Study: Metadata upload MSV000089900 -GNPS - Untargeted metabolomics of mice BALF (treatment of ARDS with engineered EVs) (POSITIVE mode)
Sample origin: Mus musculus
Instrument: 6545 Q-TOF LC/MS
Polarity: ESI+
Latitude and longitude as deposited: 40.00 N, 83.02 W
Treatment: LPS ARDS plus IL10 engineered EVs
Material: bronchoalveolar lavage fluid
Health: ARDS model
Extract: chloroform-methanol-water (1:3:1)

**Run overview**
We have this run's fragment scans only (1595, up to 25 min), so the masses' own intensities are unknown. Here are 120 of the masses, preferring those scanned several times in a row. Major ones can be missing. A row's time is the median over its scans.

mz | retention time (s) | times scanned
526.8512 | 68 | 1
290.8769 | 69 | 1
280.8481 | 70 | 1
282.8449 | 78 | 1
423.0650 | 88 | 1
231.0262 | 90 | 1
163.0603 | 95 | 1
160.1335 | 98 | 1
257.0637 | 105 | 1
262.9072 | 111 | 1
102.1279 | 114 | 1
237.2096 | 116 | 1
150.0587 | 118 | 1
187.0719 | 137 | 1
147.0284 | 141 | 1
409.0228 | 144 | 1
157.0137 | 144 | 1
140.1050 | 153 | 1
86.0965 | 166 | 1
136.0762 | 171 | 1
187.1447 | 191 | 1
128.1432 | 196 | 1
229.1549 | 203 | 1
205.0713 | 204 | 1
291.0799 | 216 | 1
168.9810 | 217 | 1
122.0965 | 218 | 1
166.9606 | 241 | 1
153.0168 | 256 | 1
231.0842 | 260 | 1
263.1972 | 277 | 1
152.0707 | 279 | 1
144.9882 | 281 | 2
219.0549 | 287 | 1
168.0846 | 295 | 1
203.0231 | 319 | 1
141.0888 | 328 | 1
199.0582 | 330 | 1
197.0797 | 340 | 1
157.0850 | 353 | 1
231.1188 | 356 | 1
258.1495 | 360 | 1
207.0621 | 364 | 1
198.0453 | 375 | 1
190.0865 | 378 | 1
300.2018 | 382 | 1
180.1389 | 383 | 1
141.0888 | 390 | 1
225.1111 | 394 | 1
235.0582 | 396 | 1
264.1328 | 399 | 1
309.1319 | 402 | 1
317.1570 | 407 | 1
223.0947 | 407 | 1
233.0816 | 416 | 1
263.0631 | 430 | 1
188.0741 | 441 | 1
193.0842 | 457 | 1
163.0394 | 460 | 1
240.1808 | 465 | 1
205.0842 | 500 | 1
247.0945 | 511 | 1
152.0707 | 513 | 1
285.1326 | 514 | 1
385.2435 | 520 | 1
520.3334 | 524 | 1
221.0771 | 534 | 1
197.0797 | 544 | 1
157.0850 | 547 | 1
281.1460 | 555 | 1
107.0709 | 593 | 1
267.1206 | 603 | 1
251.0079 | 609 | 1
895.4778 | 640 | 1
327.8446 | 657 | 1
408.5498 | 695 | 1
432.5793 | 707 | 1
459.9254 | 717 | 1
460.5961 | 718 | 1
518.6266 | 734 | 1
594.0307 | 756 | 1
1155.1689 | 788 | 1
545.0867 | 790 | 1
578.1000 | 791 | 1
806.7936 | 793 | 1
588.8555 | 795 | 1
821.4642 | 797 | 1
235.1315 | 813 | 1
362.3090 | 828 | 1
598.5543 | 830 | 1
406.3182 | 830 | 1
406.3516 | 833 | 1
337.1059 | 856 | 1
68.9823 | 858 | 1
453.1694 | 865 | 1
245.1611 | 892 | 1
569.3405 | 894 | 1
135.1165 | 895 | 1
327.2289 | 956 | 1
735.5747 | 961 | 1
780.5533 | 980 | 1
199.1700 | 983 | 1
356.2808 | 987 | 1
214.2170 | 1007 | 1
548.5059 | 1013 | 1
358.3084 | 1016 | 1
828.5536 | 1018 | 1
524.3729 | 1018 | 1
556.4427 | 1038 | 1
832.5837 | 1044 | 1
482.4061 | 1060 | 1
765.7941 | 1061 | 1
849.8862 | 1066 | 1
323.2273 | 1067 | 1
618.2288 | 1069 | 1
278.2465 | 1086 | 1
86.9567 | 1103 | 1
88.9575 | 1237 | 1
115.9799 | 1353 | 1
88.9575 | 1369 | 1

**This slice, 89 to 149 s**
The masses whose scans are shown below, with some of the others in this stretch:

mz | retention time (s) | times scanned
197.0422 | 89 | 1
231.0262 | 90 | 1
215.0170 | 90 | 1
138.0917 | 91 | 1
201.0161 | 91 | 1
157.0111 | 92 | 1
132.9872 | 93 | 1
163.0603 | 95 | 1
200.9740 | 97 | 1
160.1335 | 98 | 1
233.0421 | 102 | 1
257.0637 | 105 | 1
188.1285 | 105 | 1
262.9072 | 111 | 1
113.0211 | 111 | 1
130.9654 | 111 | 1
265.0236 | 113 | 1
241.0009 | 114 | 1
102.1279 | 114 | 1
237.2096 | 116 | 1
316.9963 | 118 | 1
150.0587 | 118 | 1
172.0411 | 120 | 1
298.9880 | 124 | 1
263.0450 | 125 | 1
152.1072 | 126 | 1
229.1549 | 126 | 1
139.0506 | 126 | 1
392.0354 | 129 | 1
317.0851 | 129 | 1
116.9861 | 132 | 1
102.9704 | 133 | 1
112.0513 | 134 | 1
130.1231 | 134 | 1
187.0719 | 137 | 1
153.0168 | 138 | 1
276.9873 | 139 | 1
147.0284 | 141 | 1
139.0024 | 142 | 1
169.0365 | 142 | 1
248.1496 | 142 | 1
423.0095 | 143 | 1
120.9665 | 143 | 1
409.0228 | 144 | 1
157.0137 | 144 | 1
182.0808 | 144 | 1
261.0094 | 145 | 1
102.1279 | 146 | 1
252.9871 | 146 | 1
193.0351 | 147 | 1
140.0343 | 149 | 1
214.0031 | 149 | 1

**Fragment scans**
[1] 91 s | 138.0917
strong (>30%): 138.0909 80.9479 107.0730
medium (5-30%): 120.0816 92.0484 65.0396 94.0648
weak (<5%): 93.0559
Likely formula C8H11NO ([M+H]+, ion C8H12NO+). Confidence 0.93. Likely class: Pyridines and derivatives.
Annotated peaks:
  m/z 65.0396 C5H5+
  m/z 94.0648 C6H8N+
  m/z 107.0730 C7H9N+•
  m/z 120.0816 C8H10N+
  m/z 138.0909 precursor

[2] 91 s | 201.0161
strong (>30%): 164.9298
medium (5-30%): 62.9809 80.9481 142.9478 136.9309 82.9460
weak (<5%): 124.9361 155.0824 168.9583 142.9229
Composition C6H10KO5+; not identified further. Another ion of the same compound would help confirm this. Much of the strong signal is not assigned to this ion.

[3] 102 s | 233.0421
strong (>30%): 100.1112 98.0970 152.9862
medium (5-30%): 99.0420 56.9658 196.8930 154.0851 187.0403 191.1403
No confident formula. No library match.

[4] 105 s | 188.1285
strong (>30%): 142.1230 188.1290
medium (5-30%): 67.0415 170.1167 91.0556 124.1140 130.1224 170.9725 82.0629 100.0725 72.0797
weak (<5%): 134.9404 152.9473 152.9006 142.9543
Best ion formula, uncertain: C9H18NO3+. This spectrum alone may not be enough to confirm it. Confidence 0.72.
Annotated peaks:
  m/z 130.1224 C7H16NO+
  m/z 142.1230 C8H16NO+
  m/z 170.1167 C9H16NO2+
  m/z 188.1290 precursor
Ranked candidates for C9H17NO3 [M+H]+:
  CC(=O)C(C)NC(C(=O)O)C(C)C (in silico), p=0.10
  CCC(=O)CNC(C(=O)O)C(C)C (in silico), p=0.03
  not listed, p=0.87

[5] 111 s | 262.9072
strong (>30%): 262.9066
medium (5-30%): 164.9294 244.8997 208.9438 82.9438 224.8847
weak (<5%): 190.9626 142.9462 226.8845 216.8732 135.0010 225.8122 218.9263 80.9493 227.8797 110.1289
Likely inorganic or metal-containing ion. Confidence 0.80.

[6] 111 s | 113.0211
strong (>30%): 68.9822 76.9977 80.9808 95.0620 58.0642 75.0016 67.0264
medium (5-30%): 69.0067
Best ion formula, uncertain: C3H6NaO3+. This scan alone may not settle the call. Much of the strong signal is not assigned to this ion.

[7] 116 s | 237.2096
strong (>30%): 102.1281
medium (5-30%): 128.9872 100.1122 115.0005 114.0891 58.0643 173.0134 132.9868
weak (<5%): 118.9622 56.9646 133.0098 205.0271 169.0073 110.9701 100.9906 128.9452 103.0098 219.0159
No confident formula. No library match.

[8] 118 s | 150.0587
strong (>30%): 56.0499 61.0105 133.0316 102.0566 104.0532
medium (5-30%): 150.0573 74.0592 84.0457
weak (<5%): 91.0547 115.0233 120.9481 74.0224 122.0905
[M+H]+, C5H11NO2S, CSCCC(N)C(=O)O, Methionine [level 2] Stereochemistry is not determined. Belongs to Carboxylic acids and derivatives.
Annotated peaks:
  m/z 56.0499 C3H6N+
  m/z 61.0105 C2H5S+
  m/z 74.0592 C3H8NO+
  m/z 104.0532 C4H10NS+
  m/z 133.0316 C5H9O2S+
  m/z 150.0573 precursor

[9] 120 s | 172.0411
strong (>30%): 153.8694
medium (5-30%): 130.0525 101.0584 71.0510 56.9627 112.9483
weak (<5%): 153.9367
Elutes with scan 8, and together they fit one molecule, C5H11NO2S, as [M+H]+ there and [M+Na]+ here. So this ion is probably C5H11NNaO2S+.

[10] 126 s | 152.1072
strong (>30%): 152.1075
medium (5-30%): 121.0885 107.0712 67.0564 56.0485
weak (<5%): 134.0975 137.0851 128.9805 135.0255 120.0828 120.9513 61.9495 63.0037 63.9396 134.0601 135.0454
Likely formula C9H13NO ([M+H]+, ion C9H14NO+).

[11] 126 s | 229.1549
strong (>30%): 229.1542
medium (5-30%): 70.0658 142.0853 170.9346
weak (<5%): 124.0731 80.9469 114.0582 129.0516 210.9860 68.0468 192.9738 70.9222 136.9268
Composition C11H21N2O3+; not identified further. This scan alone may not settle the call. Confidence 0.98.
Annotated peaks:
  m/z 70.0658 C4H8N+
  m/z 142.0853 C7H12NO2+
  m/z 229.1542 precursor

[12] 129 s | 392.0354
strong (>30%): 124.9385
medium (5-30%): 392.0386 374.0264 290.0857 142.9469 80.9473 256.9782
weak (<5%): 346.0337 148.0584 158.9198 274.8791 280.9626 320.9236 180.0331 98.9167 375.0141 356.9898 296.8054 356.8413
No confident formula. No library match.

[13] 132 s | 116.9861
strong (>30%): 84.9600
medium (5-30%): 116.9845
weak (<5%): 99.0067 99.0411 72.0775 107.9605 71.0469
Probably not a sample metabolite as such: calcium adduct ion, CaC2H5O3+. Confidence 0.62.

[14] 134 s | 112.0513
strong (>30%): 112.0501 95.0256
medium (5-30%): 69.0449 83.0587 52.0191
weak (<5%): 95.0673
Composition C4H6N3O+; not identified further. This scan alone may not settle the call.

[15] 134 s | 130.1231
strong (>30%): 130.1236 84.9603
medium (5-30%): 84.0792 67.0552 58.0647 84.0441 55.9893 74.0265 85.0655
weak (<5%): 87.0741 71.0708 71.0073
Likely formula C7H15NO ([M+H]+, ion C7H16NO+).

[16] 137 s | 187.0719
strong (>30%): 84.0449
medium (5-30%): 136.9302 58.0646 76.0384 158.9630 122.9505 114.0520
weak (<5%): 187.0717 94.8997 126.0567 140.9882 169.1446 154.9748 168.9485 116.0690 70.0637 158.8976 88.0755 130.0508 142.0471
Best ion formula, uncertain: C7H11N2O4+. This spectrum alone may not be enough to confirm it. Confidence 0.83.
Annotated peaks:
  m/z 58.0646 C3H8N+
  m/z 76.0384 C2H6NO2+
  m/z 84.0449 C4H6NO+
  m/z 187.0717 precursor
Ranked candidates for C7H10N2O4 [M+H]+:
  NCC(=O)N1C(=O)CCC1C(=O)O (in silico), p=0.10
  Pyroglutamylglycine, O=C(O)CNC(=O)C1CCC(O)=N1, p=0.04
  not listed, p=0.86

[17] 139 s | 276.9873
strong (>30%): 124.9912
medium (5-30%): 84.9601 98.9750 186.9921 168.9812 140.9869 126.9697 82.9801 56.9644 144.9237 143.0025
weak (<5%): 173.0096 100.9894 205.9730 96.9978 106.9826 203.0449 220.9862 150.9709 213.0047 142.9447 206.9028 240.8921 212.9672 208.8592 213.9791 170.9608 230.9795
Likely inorganic or metal-containing ion. Confidence 0.80.

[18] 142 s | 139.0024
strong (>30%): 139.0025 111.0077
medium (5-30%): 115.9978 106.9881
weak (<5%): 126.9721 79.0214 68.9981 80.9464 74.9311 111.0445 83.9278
Best ion formula, uncertain: C6H3O4+. Confidence 0.71.
Annotated peaks:
  m/z 68.9981 C3HO2+
  m/z 111.0077 C5H3O3+
  m/z 139.0025 precursor
Ranked candidates for C6H2O4 [M+H]+:
  2-[2-(2-oxoethenoxy)ethynoxy]ethenone, O=C=COC#COC=C=O, p=0.17
  hexa-1,5-diene-1,3,4,6-tetrone, O=C=CC(=O)C(=O)C=C=O, p=0.09
  not listed, p=0.74

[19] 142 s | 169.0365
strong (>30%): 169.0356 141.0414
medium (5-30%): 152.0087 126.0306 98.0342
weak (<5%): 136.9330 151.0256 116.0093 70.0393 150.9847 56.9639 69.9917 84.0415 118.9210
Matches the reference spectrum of Uric acid. Formula C5H4N4O3, ion [M+H]+, structure O=c1[nH]c(=O)c2[nH]c(=O)[nH]c2[nH]1. Compound class: Organoheterocyclic compounds / Imidazopyrimidines.
Annotated peaks:
  m/z 98.0342 C3H4N3O+
  m/z 126.0306 C4H4N3O2+
  m/z 141.0414 C4H5N4O2+
  m/z 151.0256 C5H3N4O2+
  m/z 169.0356 precursor

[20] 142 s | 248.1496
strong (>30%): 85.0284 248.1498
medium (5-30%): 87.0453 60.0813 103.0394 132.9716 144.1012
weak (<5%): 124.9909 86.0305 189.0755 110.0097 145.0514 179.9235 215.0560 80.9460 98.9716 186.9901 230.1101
Level 3: CAR 4:0;O | C11H21NO5 | [M+H]+.
Annotated peaks:
  m/z 60.0813 C3H10N+
  m/z 85.0284 C4H5O2+
  m/z 103.0394 C4H7O3+
  m/z 144.1012 C7H14NO2+
  m/z 248.1498 precursor

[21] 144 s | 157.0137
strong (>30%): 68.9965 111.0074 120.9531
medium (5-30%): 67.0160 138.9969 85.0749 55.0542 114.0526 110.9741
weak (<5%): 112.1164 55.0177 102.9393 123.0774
Composition C6H5O5+; not identified further. Another ion of the same compound would help confirm this. Confidence 0.98.
Annotated peaks:
  m/z 55.0177 C3H3O+
  m/z 68.9965 C3HO2+
  m/z 111.0074 C5H3O3+

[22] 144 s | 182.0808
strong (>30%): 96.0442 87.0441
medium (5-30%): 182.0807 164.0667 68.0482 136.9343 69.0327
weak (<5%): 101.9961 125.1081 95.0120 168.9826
Best ion formula, uncertain: C9H12NO3+. Confidence 0.69.
Annotated peaks:
  m/z 69.0327 C4H5O+
  m/z 87.0441 C4H7O2+
  m/z 96.0442 C5H6NO+
  m/z 182.0807 precursor
Ranked candidates for C9H11NO3 [M+H]+:
  4-pyridin-3-yloxybutanoic acid, O=C(O)CCCOc1cccnc1, p=0.11
  not listed, p=0.89

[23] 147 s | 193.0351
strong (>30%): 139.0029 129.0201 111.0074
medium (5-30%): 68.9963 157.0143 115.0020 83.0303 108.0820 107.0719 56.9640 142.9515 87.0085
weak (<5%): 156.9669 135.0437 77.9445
[M+H]+ of Citric acid (C6H8O7); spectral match. O=C(O)CC(O)(CC(=O)O)C(=O)O. Compound class: Organic acids and derivatives / Carboxylic acids and derivatives.
Annotated peaks:
  m/z 68.9963 C3HO2+
  m/z 87.0085 C3H3O3+
  m/z 111.0074 C5H3O3+
  m/z 115.0020 C4H3O4+
  m/z 157.0143 C6H5O5+

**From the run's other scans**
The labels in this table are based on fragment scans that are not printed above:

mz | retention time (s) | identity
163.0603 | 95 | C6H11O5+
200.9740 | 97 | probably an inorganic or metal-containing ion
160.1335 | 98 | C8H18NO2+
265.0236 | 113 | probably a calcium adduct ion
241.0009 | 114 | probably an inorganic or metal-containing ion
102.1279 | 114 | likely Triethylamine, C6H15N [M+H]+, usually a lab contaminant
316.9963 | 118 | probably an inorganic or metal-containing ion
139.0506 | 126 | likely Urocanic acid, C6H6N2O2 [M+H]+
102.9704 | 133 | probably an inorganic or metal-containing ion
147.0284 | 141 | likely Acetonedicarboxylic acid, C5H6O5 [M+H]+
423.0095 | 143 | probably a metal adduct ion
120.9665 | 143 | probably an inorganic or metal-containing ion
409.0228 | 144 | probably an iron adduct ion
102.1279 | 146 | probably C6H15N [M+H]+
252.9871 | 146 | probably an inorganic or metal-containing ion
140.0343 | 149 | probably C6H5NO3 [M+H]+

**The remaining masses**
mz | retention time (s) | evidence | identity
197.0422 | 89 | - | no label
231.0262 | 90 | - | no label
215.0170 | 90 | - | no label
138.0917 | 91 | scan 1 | probably C8H11NO [M+H]+
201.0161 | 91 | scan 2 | probably C6H10KO5+ (the spectrum may be mixed)
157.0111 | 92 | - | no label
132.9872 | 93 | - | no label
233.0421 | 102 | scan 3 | no label
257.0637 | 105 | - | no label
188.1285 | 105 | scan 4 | tentatively C9H18NO3+
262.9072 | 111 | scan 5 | probably an inorganic or metal-containing ion
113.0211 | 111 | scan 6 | tentatively C3H6NaO3+ (the spectrum may be mixed)
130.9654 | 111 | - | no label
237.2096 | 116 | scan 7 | no label
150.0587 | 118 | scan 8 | putatively Methionine, C5H11NO2S [M+H]+
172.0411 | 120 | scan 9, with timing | probably [M+Na]+ of the molecule that gives 150.0587 (putatively Methionine)
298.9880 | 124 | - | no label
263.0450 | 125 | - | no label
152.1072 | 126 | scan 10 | probably C9H13NO [M+H]+
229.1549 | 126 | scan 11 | probably C11H21N2O3+
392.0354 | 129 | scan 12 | no label
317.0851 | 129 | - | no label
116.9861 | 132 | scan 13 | probably a calcium adduct ion
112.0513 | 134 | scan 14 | probably C4H6N3O+
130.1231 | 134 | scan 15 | probably C7H15NO [M+H]+
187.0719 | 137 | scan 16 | tentatively C7H11N2O4+
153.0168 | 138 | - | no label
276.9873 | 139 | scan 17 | probably an inorganic or metal-containing ion
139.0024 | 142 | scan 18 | tentatively C6H3O4+
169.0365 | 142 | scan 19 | putatively Uric acid, C5H4N4O3 [M+H]+
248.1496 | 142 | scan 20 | CAR 4:0;O, C11H21NO5 [M+H]+
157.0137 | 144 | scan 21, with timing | probably [M+H-2H2O]+ of the molecule that gives 193.0351 (putatively Citric acid)
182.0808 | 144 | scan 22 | tentatively C9H12NO3+
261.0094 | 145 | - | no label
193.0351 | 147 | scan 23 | putatively Citric acid, C6H8O7 [M+H]+
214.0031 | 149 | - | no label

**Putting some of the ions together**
- At 118 s, 2 masses probably come from one molecule, putatively Methionine (C5H11NO2S): 150.0587 [M+H]+ and 172.0411 [M+Na]+.
- At 147 s, 2 masses probably come from one molecule, putatively Citric acid (C6H8O7): 193.0351 [M+H]+ and 157.0137 [M+H-2H2O]+.